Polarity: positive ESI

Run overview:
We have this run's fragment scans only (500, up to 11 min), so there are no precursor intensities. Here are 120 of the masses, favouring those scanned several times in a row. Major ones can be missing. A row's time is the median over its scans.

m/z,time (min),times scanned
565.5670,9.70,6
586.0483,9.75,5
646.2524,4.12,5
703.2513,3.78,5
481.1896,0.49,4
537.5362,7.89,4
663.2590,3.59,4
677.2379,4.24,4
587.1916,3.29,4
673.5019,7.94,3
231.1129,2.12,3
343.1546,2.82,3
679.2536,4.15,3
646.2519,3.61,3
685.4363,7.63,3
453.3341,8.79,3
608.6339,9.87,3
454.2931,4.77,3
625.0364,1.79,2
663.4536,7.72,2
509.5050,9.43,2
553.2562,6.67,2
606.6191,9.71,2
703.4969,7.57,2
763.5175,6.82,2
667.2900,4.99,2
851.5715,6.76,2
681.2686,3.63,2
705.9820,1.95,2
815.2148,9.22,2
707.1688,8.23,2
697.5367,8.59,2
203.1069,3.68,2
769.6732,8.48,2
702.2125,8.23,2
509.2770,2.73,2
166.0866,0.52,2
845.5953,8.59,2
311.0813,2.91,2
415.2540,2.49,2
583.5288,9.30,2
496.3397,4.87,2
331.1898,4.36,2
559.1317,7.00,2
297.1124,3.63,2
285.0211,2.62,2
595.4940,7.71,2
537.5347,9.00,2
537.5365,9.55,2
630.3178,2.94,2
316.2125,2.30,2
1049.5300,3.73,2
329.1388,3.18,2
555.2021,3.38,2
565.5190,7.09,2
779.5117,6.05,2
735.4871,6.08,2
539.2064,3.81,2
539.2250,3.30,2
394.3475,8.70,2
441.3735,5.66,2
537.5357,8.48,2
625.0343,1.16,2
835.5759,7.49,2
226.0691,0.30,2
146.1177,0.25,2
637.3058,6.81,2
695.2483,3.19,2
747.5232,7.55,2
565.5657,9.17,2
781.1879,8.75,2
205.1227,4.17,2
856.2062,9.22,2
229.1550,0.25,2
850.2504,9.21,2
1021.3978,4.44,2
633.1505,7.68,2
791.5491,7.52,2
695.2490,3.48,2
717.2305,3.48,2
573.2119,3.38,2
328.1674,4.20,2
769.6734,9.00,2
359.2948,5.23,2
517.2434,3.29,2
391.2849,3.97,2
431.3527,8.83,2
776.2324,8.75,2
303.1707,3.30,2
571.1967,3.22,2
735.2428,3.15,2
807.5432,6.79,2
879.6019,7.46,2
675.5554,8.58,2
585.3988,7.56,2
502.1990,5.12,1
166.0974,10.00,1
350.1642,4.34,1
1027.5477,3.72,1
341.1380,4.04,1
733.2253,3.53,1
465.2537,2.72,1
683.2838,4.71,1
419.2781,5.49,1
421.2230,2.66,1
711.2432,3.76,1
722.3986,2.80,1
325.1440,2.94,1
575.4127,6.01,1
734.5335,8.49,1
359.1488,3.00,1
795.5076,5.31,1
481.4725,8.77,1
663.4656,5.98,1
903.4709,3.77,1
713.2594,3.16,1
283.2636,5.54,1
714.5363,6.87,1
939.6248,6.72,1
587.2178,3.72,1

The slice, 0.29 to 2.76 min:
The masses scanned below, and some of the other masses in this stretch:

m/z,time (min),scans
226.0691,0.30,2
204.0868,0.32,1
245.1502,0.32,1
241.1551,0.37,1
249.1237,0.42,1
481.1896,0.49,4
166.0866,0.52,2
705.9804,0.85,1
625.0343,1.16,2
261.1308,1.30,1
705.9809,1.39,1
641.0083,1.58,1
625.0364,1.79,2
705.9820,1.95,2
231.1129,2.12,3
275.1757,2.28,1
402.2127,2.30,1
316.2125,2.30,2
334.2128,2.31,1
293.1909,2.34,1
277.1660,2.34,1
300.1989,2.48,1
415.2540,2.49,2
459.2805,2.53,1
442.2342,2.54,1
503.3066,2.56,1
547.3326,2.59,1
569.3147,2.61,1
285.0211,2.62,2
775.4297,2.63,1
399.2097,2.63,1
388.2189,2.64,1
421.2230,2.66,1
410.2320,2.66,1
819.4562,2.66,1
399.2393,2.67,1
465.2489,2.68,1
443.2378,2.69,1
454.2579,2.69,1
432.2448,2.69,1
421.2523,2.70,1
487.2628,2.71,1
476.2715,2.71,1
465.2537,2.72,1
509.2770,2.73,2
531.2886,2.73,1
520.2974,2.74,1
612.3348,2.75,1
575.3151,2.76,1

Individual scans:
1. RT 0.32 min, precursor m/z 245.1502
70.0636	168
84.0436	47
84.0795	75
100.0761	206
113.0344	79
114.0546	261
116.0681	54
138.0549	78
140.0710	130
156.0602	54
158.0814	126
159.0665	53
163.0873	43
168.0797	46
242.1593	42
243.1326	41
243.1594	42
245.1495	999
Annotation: C11H21N2O4+; most likely C11H20N2O4 as [M+H]+. No structure assigned. This scan alone may not settle the call. Estimated probability 0.72.
Peaks:
- m/z 84.0436 C4H6NO+
- m/z 100.0761 C5H10NO+
- m/z 113.0344 C4H5N2O2+
- m/z 114.0546 C5H8NO2+
- m/z 140.0710 C7H10NO2+
- m/z 158.0814 C7H12NO3+ loss of C4H9NO
- m/z 163.0873 C9H11N2O+
- m/z 245.1495 C11H21N2O4+ precursor

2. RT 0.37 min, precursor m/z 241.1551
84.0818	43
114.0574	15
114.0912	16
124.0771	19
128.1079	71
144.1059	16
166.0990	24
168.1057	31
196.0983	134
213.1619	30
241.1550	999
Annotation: Ion formula probably C12H21N2O3+. The call may need more than this one scan.

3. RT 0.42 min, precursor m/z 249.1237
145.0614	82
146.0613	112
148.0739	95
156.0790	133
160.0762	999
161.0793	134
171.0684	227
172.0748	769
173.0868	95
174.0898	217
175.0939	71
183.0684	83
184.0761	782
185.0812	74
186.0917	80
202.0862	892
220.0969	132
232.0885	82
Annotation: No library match. Candidate ion formulas, none certain: C13H17N2O3+, score 0.55. If right, neutral C13H16N2O3, [M+H]+. Assuming C13H17N2O3+: fragments: 220.0969 C12H14NO3+, 202.0862 C12H12NO2+, 186.0917 C12H12NO+, 184.0761 C12H10NO+, 160.0762 C10H10NO+, 146.0613 C9H8NO+, 145.0614 C5H9N2O3+.

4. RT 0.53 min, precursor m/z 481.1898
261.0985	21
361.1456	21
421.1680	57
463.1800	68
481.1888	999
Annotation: Ion formula probably C18H34NaO13+. Estimated probability 0.58.
Peaks:
- m/z 421.1680 C16H30NaO11+ loss of C2H4O2
- m/z 463.1800 C18H32NaO12+ loss of H2O
- m/z 481.1888 C18H34NaO13+ precursor

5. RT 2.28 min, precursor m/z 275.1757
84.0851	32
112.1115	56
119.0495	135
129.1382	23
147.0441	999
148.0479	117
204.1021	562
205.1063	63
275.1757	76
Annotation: Likely O=C(C=Cc1ccc(O)cc1)NCCCN1CCCC1 (C16H22N2O2, [M+H]+). Estimated probability 0.74. Likely class: Cinnamic acids and derivatives.
Peaks:
- m/z 112.1115 C7H14N+ (*CCCN1CCCC1)
- m/z 119.0495 C8H7O+ (*C=Cc1ccc(O)cc1)
- m/z 147.0441 C9H7O2+ coumaroyl acylium
- m/z 204.1021 C12H14NO2+ (*CCCNC(=O)C=Cc1ccc(O)cc1)
- m/z 275.1757 C16H23N2O2+ precursor
Possible structures for C16H22N2O2 [M+H]+ (probability):
- O=C(C=Cc1ccc(O)cc1)NCCCN1CCCC1, p=0.74
- something else, p=0.26

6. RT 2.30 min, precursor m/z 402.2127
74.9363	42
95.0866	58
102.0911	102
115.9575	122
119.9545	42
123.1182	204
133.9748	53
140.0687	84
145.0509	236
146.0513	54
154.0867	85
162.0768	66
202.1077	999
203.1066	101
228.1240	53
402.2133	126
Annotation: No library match. Formula: undetermined. Small ions: 154.0867 C8H12NO2+, 145.0509 C7H5N4+.

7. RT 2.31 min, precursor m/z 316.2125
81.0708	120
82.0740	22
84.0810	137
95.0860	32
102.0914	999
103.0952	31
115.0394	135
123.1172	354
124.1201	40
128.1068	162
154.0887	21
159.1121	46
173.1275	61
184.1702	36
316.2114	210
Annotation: C16H30NO5+; most likely C16H29NO5 as [M+H]+. No structure assigned. Estimated probability 0.90. Likely class: Fatty Acyls.
Peaks:
- m/z 81.0708 C6H9+
- m/z 84.0810 C5H10N+
- m/z 102.0914 C5H12NO+
- m/z 115.0394 C5H7O3+
- m/z 123.1172 C9H15+
- m/z 128.1068 C7H14NO+
- m/z 316.2114 C16H30NO5+ precursor
Possible structures for C16H29NO5 [M+H]+ (probability):
- COC(=O)CCC(=O)OCCN1C(C)(C)CC(O)CC1(C)C, p=0.11
- CC1(C)CC(OC(=O)CCCC(=O)O)CC(C)(C)N1CCO (in silico), p=0.03
- COC(=O)CCC(=O)OC1CC(C)(C)N(CCO)C(C)(C)C1 (in silico), p=0.03
- something else, p=0.83

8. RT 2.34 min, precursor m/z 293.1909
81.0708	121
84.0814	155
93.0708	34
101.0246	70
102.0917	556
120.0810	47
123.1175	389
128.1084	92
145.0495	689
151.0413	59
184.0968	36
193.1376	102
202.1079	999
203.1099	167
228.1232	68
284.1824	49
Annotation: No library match. Formula: undetermined. Small ions: 123.1175 C9H15+, 102.0917 C5H12NO+, 84.0814 C5H10N+.

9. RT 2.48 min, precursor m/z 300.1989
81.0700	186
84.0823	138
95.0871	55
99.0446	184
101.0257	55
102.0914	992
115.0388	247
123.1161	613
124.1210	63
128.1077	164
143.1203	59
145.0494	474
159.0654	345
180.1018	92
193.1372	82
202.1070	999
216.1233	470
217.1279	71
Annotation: Probably not a sample metabolite as such: magnesium adduct ion, MgC12H31NO4Na+. Estimated probability 0.56.

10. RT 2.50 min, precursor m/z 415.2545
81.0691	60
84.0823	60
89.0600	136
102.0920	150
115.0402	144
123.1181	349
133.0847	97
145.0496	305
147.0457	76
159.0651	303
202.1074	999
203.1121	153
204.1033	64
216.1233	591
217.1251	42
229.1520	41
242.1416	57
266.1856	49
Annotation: Ion formula C18H39O10+; adduct and structure open. This scan alone may not settle the call. Some main peaks are unassigned, so the spectrum may be mixed.

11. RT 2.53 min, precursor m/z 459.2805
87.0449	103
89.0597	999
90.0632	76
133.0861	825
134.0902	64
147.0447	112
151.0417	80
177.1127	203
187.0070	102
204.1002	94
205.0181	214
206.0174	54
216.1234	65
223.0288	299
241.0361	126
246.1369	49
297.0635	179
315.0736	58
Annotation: Likely decaethylene glycol, OCCOCCOCCOCCOCCOCCOCCOCCOCCOCCO (C20H42O11, [M+H]+). Estimated probability 0.81. Likely class: Organooxygen compounds.
Peaks:
- m/z 87.0449 C4H7O2+
- m/z 89.0597 C4H9O2+ (*CCOCCO)
- m/z 133.0861 C6H13O3+ (*CCOCCOCCO)
- m/z 147.0447 C9H7O2+
- m/z 177.1127 C8H17O4+ (*CCOCCOCCOCCO)
Possible structures for C20H42O11 [M+H]+ (probability):
- decaethylene glycol, OCCOCCOCCOCCOCCOCCOCCOCCOCCOCCO, p=0.81
- something else, p=0.19

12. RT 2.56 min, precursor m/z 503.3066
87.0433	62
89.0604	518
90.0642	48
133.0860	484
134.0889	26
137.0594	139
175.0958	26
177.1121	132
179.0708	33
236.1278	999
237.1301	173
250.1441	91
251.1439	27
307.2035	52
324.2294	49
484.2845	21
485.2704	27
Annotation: Ion formula C22H47O12+; adduct and structure open. Estimated probability 0.97. Likely class: Organooxygen compounds. This scan alone may not settle the call.
Peaks:
- m/z 87.0433 C4H7O2+
- m/z 89.0604 C4H9O2+
- m/z 133.0860 C6H13O3+
- m/z 137.0594 C8H9O2+
- m/z 177.1121 C8H17O4+

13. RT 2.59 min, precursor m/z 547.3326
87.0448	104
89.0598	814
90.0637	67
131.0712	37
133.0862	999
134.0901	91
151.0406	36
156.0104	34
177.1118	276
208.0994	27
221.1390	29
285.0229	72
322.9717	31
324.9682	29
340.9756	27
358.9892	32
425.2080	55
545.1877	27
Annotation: Likely dodecaethylene glycol, OCCOCCOCCOCCOCCOCCOCCOCCOCCOCCOCCOCCO (C24H50O13, [M+H]+). Estimated probability 0.81. Likely class: Organooxygen compounds.
Peaks:
- m/z 87.0448 C4H7O2+
- m/z 89.0598 C4H9O2+ (*CCOCCO)
- m/z 133.0862 C6H13O3+ (*CCOCCOCCO)
- m/z 177.1118 C8H17O4+ (*CCOCCOCCOCCO)
Possible structures for C24H50O13 [M+H]+ (probability):
- dodecaethylene glycol, OCCOCCOCCOCCOCCOCCOCCOCCOCCOCCOCCOCCO, p=0.81
- something else, p=0.19

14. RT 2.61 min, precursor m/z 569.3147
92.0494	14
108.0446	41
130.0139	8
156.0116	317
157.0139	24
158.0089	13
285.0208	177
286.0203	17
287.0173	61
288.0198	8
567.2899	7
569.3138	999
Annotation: Comes out with scan 13, and together they fit one molecule, C24H50O13, as [M+H]+ there and [M+Na]+ here. The ion is then C24H50NaO13+.

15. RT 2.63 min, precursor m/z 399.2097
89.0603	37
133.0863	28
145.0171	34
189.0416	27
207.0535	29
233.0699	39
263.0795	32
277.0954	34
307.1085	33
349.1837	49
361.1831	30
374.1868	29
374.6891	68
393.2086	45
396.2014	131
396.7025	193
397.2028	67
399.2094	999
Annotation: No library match. Formula: undetermined. Small ions: 133.0863 C6H13O3+, 89.0603 C4H9O2+.

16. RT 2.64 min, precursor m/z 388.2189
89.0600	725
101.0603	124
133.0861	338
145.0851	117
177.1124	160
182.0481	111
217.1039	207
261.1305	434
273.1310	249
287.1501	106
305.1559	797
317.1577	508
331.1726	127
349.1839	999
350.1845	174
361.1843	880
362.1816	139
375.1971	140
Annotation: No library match. Formula: undetermined. Small ions: 133.0861 C6H13O3+, 101.0603 C5H9O2+, 89.0600 C4H9O2+.

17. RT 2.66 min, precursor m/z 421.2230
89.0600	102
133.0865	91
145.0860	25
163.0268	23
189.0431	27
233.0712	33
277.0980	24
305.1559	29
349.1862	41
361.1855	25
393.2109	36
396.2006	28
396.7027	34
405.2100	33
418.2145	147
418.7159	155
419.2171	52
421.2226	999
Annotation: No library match. Formula: undetermined. Small ions: 145.0860 C7H13O3+, 133.0865 C6H13O3+, 89.0600 C4H9O2+.

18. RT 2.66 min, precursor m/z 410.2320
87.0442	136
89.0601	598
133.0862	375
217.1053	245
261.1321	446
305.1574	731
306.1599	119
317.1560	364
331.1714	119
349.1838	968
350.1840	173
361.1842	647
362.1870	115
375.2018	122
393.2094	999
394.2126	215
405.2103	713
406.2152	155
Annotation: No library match. Formula: undetermined. Small ions: 133.0862 C6H13O3+, 89.0601 C4H9O2+, 87.0442 C4H7O2+.

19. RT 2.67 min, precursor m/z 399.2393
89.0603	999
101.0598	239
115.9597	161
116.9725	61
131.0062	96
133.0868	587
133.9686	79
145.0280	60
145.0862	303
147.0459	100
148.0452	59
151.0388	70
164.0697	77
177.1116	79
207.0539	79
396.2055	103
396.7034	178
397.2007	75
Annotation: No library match. Candidate ion formulas, none certain: C21H35O7+, score 0.13. Small ions: 145.0862 C7H13O3+, 133.0868 C6H13O3+, 101.0598 C5H9O2+, 89.0603 C4H9O2+.

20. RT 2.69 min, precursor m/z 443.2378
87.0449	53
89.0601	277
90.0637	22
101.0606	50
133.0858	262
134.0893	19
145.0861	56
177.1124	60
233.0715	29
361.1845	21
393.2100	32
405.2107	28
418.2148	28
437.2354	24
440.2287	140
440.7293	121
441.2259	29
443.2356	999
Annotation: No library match. Formula: undetermined. Small ions: 145.0861 C7H13O3+, 89.0601 C4H9O2+.

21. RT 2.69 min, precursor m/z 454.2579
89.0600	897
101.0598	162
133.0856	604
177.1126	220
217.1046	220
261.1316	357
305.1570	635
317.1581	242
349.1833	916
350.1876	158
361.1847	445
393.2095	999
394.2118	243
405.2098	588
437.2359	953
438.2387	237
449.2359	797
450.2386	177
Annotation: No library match. Formula: undetermined. Small ions: 101.0598 C5H9O2+, 89.0600 C4H9O2+.

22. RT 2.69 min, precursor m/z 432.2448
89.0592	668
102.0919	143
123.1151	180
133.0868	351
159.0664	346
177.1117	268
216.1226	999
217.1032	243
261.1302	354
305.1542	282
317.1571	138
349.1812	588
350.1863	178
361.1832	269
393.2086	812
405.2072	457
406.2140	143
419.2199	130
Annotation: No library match. Formula: undetermined. Small ions: 133.0868 C6H13O3+, 102.0919 C5H12NO+, 89.0592 C4H9O2+.

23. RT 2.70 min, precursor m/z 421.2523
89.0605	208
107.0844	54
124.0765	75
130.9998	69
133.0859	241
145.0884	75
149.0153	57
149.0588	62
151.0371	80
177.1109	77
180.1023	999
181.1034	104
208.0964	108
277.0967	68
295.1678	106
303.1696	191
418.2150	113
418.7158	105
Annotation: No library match. Formula: undetermined. Small ions: 133.0859 C6H13O3+, 124.0765 C7H10NO+, 89.0605 C4H9O2+.

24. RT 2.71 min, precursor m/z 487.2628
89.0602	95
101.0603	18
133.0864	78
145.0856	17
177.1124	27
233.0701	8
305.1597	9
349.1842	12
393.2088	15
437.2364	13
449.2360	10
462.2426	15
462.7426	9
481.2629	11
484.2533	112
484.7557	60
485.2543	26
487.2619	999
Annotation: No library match. Formula: undetermined. Small ions: 133.0864 C6H13O3+, 101.0603 C5H9O2+, 89.0602 C4H9O2+.

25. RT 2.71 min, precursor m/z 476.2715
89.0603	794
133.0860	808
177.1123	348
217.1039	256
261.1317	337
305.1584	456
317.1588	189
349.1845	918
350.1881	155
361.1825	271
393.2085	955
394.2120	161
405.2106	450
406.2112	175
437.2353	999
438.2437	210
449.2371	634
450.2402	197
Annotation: Ion formula probably C20H38N5O8+. The call may need more than this one scan. Estimated probability 0.51.
Peaks:
- m/z 89.0603 C4H9O2+
- m/z 133.0860 C6H13O3+
- m/z 177.1123 C8H17O4+
- m/z 405.2106 C17H31N3O8+•

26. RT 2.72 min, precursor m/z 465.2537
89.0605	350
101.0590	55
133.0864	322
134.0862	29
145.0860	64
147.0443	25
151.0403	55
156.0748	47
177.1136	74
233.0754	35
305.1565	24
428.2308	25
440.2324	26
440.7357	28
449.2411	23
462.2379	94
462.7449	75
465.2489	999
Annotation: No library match. Formula: undetermined. Small ions: 145.0860 C7H13O3+, 133.0864 C6H13O3+, 89.0605 C4H9O2+.

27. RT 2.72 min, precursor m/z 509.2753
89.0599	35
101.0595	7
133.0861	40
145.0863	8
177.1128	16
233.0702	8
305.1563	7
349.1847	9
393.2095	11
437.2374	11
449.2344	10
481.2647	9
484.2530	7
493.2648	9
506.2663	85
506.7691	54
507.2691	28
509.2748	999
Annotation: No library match. Formula: undetermined. Small ions: 145.0863 C7H13O3+, 133.0861 C6H13O3+, 89.0599 C4H9O2+.

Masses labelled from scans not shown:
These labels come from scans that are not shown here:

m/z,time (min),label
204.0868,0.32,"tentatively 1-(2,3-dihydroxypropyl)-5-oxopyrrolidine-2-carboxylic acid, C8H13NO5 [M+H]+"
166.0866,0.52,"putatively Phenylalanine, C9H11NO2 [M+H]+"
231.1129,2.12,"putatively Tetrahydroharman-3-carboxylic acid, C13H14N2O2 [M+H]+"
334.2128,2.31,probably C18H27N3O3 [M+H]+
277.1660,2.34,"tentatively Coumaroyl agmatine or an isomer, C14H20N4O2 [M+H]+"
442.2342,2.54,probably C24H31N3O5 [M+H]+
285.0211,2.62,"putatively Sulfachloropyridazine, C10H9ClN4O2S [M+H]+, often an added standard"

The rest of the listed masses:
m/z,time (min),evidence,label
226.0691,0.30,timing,probably [M+Na]+ of the molecule that gives 204.0868 (C8H13NO5)
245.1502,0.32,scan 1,probably C11H20N2O4 [M+H]+
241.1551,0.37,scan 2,tentatively C12H21N2O3+
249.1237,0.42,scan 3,unknown
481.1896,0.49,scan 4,tentatively C18H34NaO13+
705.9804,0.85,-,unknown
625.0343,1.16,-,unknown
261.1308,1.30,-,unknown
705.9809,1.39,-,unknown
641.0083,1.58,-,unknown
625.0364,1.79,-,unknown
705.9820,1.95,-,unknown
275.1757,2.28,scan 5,"likely O=C(C=Cc1ccc(O)cc1)NCCCN1CCCC1, C16H22N2O2 [M+H]+"
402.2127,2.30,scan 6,unknown
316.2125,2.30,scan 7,probably C16H29NO5 [M+H]+
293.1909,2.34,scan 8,unknown
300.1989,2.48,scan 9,probably a magnesium adduct ion
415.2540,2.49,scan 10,probably C18H39O10+ (the spectrum may be mixed)
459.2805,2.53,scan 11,"likely decaethylene glycol, C20H42O11 [M+H]+, usually a lab contaminant"
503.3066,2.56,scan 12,probably C22H47O12+
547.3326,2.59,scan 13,"likely dodecaethylene glycol, C24H50O13 [M+H]+, usually a lab contaminant"
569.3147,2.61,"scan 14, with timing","probably [M+Na]+ of the molecule that gives 547.3326 (likely dodecaethylene glycol), usually a lab contaminant"
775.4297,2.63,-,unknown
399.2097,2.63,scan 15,unknown
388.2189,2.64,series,"probably an ethoxylated polymer, one of a series with steps of C2H4O"
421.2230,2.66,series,"probably an ethoxylated polymer, one of a series with steps of C2H4O"
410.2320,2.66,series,"probably an ethoxylated polymer, one of a series with steps of C2H4O"
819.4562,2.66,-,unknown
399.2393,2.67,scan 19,unknown
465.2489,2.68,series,"probably an ethoxylated polymer, one of a series with steps of C2H4O"
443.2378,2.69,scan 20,unknown
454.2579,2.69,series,"probably an ethoxylated polymer, one of a series with steps of C2H4O"
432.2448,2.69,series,"probably an ethoxylated polymer, one of a series with steps of C2H4O"
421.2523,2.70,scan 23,unknown
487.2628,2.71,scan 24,unknown
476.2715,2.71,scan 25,tentatively C20H38N5O8+
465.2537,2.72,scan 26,unknown
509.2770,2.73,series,"probably an ethoxylated polymer, one of a series with steps of C2H4O"
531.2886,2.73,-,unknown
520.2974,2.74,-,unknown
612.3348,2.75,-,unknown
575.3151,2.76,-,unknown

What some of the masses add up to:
- At 0.32 min, 2 masses probably come from one molecule, tentatively 1-(2,3-dihydroxypropyl)-5-oxopyrrolidine-2-carboxylic acid (C8H13NO5): 204.0868 [M+H]+ and 226.0691 [M+Na]+.
- At 2.59 min, 2 masses probably come from one molecule, likely dodecaethylene glycol (C24H50O13), usually a lab contaminant: 547.3326 [M+H]+ and 569.3147 [M+Na]+.